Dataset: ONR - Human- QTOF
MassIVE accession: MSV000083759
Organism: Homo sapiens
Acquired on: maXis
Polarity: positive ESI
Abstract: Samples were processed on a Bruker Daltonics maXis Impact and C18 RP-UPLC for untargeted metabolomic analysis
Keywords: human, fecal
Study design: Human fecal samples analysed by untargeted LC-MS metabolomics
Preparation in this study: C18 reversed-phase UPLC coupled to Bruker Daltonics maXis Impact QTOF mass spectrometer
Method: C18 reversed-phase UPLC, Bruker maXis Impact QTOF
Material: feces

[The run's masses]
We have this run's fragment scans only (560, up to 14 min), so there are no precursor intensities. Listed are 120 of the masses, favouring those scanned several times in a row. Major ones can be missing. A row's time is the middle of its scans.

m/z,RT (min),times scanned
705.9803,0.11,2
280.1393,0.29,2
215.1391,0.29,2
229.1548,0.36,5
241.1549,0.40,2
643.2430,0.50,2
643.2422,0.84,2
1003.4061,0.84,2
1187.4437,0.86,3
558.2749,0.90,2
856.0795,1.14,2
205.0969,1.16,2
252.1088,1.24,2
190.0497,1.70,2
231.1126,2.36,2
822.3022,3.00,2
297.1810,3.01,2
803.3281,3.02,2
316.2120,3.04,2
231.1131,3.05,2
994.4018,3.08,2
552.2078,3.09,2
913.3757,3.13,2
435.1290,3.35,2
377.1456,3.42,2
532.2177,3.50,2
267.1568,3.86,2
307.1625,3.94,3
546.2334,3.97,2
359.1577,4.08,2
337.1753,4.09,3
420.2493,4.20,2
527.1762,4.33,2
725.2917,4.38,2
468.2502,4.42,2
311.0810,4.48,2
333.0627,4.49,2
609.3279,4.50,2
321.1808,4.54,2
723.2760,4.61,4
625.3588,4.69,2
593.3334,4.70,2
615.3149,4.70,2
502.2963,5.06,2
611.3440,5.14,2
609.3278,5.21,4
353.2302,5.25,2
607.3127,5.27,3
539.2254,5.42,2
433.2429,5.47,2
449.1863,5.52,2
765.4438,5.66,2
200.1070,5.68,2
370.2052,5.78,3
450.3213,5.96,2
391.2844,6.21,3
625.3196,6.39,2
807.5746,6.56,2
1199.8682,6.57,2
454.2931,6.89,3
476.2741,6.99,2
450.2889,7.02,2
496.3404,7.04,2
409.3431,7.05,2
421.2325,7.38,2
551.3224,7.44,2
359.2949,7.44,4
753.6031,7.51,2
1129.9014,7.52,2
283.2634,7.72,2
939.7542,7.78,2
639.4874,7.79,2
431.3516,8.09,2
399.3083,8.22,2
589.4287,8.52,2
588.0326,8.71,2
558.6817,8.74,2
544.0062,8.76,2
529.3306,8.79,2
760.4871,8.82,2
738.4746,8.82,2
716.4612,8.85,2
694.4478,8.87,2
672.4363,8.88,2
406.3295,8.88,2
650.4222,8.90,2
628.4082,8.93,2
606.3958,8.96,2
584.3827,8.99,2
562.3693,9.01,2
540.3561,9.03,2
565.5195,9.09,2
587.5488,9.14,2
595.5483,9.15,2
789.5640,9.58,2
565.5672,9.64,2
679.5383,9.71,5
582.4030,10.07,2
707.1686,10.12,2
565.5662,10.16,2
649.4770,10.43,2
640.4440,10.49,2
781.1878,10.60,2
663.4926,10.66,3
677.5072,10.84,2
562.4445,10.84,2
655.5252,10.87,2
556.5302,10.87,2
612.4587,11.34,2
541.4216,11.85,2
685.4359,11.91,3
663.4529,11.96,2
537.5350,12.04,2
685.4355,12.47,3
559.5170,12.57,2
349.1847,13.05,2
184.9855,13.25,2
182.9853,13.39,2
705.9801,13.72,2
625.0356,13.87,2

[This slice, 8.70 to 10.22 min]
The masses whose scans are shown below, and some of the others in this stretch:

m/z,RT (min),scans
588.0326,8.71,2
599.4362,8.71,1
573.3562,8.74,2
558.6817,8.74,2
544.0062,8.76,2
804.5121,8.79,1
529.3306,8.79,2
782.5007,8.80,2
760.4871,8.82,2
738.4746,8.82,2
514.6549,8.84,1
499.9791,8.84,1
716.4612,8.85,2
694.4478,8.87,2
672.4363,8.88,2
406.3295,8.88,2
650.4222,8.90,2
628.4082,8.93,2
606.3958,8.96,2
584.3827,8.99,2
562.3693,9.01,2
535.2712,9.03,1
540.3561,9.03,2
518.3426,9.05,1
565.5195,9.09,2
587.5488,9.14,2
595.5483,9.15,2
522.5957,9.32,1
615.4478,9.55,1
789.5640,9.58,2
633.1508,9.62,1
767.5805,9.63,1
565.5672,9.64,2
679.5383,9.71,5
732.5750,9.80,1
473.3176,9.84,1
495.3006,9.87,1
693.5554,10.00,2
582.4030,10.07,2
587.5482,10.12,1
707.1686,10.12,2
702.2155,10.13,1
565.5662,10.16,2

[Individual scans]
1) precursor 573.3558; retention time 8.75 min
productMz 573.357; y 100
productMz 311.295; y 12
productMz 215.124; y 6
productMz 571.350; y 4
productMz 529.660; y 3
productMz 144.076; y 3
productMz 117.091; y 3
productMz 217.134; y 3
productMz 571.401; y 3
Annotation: By mass alone: 144.076 C5H10N3O2+, 117.091 C6H13O2+.

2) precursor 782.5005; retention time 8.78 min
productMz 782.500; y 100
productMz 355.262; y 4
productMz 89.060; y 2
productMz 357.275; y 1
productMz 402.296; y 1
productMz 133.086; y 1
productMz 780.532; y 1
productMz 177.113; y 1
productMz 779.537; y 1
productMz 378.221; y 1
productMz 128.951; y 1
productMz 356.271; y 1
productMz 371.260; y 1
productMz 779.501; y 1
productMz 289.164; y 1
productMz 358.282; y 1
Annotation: By mass alone: 133.086 C6H13O3+, 89.060 C4H9O2+. Often a marker: 133.086 (polyethylene glycol unit), 89.060 (polyethylene glycol unit); isomers are possible.

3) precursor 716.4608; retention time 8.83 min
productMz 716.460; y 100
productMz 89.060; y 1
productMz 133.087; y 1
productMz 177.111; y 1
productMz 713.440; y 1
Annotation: Likely CCCCCCCCC=CCCCCCCCCOCCOCCOCCOCCOCCOCCOCCOC(=O)CS(=O)(=O)O or a close isomer (C34H66O12S, [M+NH4]+). A better scan would help confirm this. Confidence 0.72.
Peak formulas, by exact mass:
89.060: C4H9O2+
133.087: C6H13O3+
716.460: C34H70NO12S+ (precursor)

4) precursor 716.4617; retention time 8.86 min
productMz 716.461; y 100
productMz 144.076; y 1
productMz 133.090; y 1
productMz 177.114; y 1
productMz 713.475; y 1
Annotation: Best ion formula, uncertain: C34H70NO12S+. A better scan would help confirm this.

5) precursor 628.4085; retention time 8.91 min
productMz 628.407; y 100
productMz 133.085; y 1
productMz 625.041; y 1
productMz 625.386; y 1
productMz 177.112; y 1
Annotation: [M+NH4]+ of C30H58O10S; a weak lead is CCCCCCCCC=CCCCCCCCCOCCOCCOCCOCCOCCOC(=O)CS(=O)(=O)O or something close to it. A better scan would help confirm this. Confidence 0.63.
Peak formulas, by exact mass:
133.085: C6H13O3+
177.112: C8H17O4+
628.407: C30H62NO10S+ (precursor)

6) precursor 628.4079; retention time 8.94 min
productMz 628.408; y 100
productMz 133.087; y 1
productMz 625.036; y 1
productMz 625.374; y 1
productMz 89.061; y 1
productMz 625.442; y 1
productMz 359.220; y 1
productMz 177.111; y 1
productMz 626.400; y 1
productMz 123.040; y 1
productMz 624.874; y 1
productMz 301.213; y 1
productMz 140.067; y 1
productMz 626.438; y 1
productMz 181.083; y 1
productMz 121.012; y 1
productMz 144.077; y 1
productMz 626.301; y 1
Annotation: Best ion formula, uncertain: C30H62NO10S+. A better scan would help confirm this.

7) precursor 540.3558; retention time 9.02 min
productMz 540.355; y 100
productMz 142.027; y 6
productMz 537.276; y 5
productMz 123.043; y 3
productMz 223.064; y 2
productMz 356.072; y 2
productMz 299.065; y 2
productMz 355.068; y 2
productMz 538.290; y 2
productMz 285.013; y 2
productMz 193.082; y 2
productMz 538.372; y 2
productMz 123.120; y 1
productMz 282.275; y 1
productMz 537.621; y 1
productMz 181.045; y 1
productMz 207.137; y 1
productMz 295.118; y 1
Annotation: Best ion formula, uncertain: C26H54NO8S+. A better scan would help confirm this.

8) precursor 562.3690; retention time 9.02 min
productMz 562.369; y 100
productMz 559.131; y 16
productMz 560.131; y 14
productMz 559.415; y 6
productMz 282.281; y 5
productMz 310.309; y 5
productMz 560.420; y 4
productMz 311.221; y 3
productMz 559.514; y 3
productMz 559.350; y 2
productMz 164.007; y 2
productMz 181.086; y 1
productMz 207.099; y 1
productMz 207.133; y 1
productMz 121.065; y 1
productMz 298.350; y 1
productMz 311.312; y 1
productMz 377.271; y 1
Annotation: Unknown.

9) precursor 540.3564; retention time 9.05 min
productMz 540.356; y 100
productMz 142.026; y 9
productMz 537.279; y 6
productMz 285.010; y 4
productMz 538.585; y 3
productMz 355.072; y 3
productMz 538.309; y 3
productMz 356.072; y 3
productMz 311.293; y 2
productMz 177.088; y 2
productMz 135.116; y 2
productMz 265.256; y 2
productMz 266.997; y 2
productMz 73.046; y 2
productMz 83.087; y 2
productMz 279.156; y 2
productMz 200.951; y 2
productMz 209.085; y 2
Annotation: Best ion formula, uncertain: C26H54NO8S+. A better scan would help confirm this.

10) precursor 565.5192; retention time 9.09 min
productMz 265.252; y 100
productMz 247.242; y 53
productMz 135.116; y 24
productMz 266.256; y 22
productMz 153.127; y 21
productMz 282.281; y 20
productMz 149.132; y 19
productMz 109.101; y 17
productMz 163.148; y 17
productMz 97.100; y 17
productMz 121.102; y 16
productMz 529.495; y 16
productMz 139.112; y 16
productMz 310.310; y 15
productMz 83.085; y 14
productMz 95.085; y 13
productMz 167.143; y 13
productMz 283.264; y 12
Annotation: Ion formula C36H69O4+; adduct and structure open. Confidence 1.00. Likely class: Fatty Acyls.
Peak formulas, by exact mass:
83.085: C6H11+
95.085: C7H11+
97.100: C7H13+
109.101: C8H13+
121.102: C9H13+
135.116: C10H15+
139.112: C9H15O+
149.132: C11H17+
153.127: C10H17O+
163.148: C12H19+
167.143: C11H19O+
247.242: C18H31+
265.252: C18H33O+

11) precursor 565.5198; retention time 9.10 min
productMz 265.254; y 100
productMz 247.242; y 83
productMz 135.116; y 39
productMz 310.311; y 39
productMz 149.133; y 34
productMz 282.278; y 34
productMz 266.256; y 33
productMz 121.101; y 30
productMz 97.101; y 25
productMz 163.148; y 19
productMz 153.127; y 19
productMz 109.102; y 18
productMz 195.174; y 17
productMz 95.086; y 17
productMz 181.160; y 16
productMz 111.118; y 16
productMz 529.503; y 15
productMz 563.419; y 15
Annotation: Ion formula C36H69O4+; adduct and structure open. Confidence 1.00. Likely class: Fatty Acyls.
Peak formulas, by exact mass:
95.086: C7H11+
97.101: C7H13+
109.102: C8H13+
121.101: C9H13+
135.116: C10H15+
149.133: C11H17+
153.127: C10H17O+
163.148: C12H19+
195.174: C13H23O+
247.242: C18H31+

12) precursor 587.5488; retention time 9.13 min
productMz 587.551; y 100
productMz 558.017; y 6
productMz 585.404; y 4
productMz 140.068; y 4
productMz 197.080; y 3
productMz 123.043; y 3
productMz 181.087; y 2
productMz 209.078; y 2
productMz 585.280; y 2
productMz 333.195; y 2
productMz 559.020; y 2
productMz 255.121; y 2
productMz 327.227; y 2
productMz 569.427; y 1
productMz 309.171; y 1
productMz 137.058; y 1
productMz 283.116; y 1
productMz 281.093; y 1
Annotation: Best ion formula, uncertain: C36H72N2NaO2+. This ion alone may not settle the call.

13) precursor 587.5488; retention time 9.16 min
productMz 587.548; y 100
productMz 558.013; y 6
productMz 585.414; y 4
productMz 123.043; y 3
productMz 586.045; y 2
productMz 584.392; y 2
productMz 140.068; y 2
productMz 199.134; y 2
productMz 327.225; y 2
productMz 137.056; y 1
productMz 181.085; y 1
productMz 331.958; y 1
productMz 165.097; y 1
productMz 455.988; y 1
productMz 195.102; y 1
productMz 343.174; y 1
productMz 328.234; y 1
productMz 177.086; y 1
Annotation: Best ion formula, uncertain: C36H72N2NaO2+. This ion alone may not settle the call.

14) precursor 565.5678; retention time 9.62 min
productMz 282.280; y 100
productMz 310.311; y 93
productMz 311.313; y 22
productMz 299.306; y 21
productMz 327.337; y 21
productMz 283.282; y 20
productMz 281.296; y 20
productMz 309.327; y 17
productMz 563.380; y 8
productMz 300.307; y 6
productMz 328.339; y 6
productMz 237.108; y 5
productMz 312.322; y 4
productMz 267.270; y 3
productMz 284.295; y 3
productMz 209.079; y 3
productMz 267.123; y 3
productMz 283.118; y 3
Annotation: Likely N-[2-(hexadecanoylamino)ethyl]octadecanamide, CCCCCCCCCCCCCCCCCC(=O)NCCNC(=O)CCCCCCCCCCCCCCC or a close isomer (C36H72N2O2, [M+H]+). Confidence 0.73. Likely class: Fatty Acyls.
Peak formulas, by exact mass:
281.296: C18H37N2+
282.280: C18H36NO+
299.306: C18H39N2O+
309.327: C20H41N2+
310.311: C20H40NO+
327.337: C20H43N2O+

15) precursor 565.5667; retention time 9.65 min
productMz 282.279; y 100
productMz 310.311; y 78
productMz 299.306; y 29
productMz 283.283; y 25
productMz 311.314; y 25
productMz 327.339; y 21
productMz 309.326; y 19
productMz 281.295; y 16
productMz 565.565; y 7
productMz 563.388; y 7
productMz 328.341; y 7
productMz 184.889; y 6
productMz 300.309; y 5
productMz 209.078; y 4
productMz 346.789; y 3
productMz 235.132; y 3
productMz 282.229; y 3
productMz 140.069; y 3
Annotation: Likely N-[2-(hexadecanoylamino)ethyl]octadecanamide, CCCCCCCCCCCCCCCCCC(=O)NCCNC(=O)CCCCCCCCCCCCCCC or a close isomer (C36H72N2O2, [M+H]+). Confidence 0.74. Likely class: Fatty Acyls. A better scan would help confirm this.
Peak formulas, by exact mass:
281.295: C18H37N2+
282.279: C18H36NO+
299.306: C18H39N2O+
309.326: C20H41N2+
310.311: C20H40NO+
565.565: C36H73N2O2+ (precursor)

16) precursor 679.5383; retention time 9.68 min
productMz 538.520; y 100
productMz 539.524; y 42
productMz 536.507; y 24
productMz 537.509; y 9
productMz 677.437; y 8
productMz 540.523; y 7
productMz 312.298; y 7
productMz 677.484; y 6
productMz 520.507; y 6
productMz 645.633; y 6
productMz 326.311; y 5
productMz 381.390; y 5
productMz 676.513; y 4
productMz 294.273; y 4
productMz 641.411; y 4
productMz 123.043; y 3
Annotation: [M+H]+ of PE-Cer 34:0;O3, C36H75N2O7P. Confidence 0.94.
Peak formulas, by exact mass:
520.507: C34H66NO2+
538.520: C34H68NO3+

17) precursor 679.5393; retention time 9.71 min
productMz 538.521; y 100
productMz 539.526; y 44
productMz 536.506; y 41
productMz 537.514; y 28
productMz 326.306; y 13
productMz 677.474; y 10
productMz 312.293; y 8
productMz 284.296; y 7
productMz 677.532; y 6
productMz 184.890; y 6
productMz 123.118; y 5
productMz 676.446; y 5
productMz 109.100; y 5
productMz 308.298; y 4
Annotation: Ion formula C36H76N2O7P+; adduct and structure open.

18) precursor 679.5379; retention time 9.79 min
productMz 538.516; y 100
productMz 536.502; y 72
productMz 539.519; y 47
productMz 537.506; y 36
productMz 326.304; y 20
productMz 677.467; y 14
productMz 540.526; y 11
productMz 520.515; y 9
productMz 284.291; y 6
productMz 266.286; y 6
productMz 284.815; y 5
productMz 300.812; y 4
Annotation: Ion formula C36H76N2O7P+; adduct and structure open.

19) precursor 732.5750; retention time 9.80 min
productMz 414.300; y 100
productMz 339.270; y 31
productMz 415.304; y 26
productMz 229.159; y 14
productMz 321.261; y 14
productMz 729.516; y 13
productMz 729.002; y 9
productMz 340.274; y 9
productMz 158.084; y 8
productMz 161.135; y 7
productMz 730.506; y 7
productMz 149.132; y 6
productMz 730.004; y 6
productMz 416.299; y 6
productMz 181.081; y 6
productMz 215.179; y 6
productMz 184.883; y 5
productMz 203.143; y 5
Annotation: Ion C44H78NO7+, likely [M+H]+ of C44H77NO7; structure open. Confidence 0.78. Likely class: Steroids and steroid derivatives. A better scan would help confirm this.
Peak formulas, by exact mass:
149.132: C11H17+
203.143: C14H19O+
215.179: C16H23+
229.159: C16H21O+
414.300: C26H40NO3+
416.299: C22H42NO6+
Ranked candidates for C44H77NO7 [M+H]+:
CCCCCCC(O)CCCCCCCCCCC(=O)OC1CCC2(C)C(CCC3C2CC(O)C2(C)C(C(C)CCC(=O)NCC(=O)O)CCC32)C1 (in silico), p=0.14
something else, p=0.86

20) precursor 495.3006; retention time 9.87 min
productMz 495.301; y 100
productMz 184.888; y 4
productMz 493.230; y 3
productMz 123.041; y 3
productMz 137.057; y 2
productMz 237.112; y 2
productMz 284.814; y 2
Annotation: Ion formula C29H45NaO3P+; adduct and structure open. This ion alone may not settle the call.

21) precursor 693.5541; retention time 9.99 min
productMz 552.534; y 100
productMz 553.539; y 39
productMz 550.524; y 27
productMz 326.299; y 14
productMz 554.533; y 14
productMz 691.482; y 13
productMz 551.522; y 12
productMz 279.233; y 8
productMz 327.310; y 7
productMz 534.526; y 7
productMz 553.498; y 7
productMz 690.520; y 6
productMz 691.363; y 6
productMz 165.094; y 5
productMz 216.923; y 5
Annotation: Likely the lipid PE-Cer 35:0;O3 (C37H77N2O7P, [M+H]+). A better scan would help confirm this. Confidence 0.85.
Peak formulas, by exact mass:
279.233: C18H31O2+
552.534: C35H70NO3+

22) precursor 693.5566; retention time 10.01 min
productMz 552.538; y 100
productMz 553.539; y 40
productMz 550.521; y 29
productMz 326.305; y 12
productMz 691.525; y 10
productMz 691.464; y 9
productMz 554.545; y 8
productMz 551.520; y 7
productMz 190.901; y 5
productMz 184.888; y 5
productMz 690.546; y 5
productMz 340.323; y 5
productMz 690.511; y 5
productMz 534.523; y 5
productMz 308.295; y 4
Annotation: A weak lead: PE-Cer 35:0;O3, C37H77N2O7P, [M+H]+. Confidence 0.96.
Peak formulas, by exact mass:
308.295: C20H38NO+
326.305: C20H40NO2+
534.523: C35H68NO2+

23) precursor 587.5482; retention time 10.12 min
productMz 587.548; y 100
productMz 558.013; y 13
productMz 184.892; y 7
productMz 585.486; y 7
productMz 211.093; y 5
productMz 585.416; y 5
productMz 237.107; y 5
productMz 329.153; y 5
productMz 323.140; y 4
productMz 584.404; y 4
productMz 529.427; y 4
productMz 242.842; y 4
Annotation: Ion formula C36H72N2NaO2+; adduct and structure open. This ion alone may not settle the call.

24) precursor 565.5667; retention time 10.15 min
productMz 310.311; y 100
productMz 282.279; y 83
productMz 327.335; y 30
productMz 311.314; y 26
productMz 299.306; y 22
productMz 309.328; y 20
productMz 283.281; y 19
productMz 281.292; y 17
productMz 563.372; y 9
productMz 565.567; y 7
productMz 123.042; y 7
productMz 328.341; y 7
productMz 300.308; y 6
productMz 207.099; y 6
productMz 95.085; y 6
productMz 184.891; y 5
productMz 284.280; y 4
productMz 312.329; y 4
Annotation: Best ion formula, uncertain: C36H73N2O2+. The call may need more than this one scan. Confidence 0.83.
Peak formulas, by exact mass:
95.085: C7H11+
282.279: C18H36NO+
299.306: C18H39N2O+
310.311: C20H40NO+
565.567: C36H73N2O2+ (precursor)
Ranked candidates for C36H72N2O2 [M+H]+:
N-[2-(hexadecanoylamino)ethyl]octadecanamide, CCCCCCCCCCCCCCCCCC(=O)NCCNC(=O)CCCCCCCCCCCCCCC, p=0.11
CCCCCCCCCCCCCCCC(=O)NCCN(CC)C(=O)CCCCCCCCCCCCCCC (in silico), p=0.05
something else, p=0.84

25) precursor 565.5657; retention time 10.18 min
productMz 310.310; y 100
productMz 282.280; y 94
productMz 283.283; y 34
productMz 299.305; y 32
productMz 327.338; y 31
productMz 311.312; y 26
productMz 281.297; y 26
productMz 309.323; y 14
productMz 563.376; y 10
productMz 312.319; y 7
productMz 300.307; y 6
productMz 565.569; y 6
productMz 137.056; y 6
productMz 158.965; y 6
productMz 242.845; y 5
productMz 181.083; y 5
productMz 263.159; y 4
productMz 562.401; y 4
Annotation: Best ion formula, uncertain: C36H73N2O2+. The call may need more than this one scan.

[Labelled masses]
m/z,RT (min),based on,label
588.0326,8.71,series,"probably an ethoxylated polymer, in a series with steps of C2H4O"
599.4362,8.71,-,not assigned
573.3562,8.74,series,"probably an ethoxylated polymer, in a series with steps of C2H4O"
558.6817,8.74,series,"probably an ethoxylated polymer, in a series with steps of C2H4O"
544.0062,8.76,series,"probably an ethoxylated polymer, in a series with steps of C2H4O"
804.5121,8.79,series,"probably an ethoxylated polymer, in a series with steps of C2H4O"
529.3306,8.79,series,"probably an ethoxylated polymer, in a series with steps of C2H4O"
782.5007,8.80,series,"probably an ethoxylated polymer, in a series with steps of C2H4O"
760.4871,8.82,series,"probably an ethoxylated polymer, in a series with steps of C2H4O"
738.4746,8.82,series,"probably an ethoxylated polymer, in a series with steps of C2H4O"
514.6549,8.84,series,"probably an ethoxylated polymer, in a series with steps of C2H4O"
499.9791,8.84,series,"probably an ethoxylated polymer, in a series with steps of C2H4O"
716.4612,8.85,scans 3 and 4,"likely CCCCCCCCC=CCCCCCCCCOCCOCCOCCOCCOCCOCCOCCOC(=O)CS(=O)(=O)O or an isomer, C34H66O12S [M+NH4]+, usually a lab contaminant"
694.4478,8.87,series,"probably an ethoxylated polymer, in a series with steps of C2H4O"
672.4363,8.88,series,"probably an ethoxylated polymer, in a series with steps of C2H4O"
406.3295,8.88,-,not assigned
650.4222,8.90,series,"probably an ethoxylated polymer, in a series with steps of C2H4O"
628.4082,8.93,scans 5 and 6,"tentatively CCCCCCCCC=CCCCCCCCCOCCOCCOCCOCCOCCOC(=O)CS(=O)(=O)O or an isomer, C30H58O10S [M+NH4]+, usually a lab contaminant"
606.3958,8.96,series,"probably an ethoxylated polymer, in a series with steps of C2H4O"
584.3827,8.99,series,"probably an ethoxylated polymer, in a series with steps of C2H4O"
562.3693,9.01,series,"probably an ethoxylated polymer, in a series with steps of C2H4O"
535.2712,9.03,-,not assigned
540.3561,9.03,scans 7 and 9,"tentatively C26H54NO8S+, in a PEG-type series, so probably a contaminant"
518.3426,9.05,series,"probably an ethoxylated polymer, in a series with steps of C2H4O"
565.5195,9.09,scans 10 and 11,C36H69O4+
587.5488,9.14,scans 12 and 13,tentatively C36H72N2NaO2+
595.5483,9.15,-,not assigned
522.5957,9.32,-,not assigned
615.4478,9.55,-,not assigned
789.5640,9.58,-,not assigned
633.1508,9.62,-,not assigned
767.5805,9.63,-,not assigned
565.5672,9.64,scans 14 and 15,"likely N-[2-(hexadecanoylamino)ethyl]octadecanamide or an isomer, C36H72N2O2 [M+H]+, usually a lab contaminant"
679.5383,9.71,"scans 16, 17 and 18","PE-Cer 34:0;O3, C36H75N2O7P [M+H]+"
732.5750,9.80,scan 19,probably C44H77NO7 [M+H]+
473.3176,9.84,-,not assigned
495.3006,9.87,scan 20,probably C29H45NaO3P+
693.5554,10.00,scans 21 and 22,"likely PE-Cer 35:0;O3, C37H77N2O7P [M+H]+"
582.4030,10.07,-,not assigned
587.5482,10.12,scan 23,probably C36H72N2NaO2+
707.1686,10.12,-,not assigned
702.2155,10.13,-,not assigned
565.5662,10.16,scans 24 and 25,tentatively C36H73N2O2+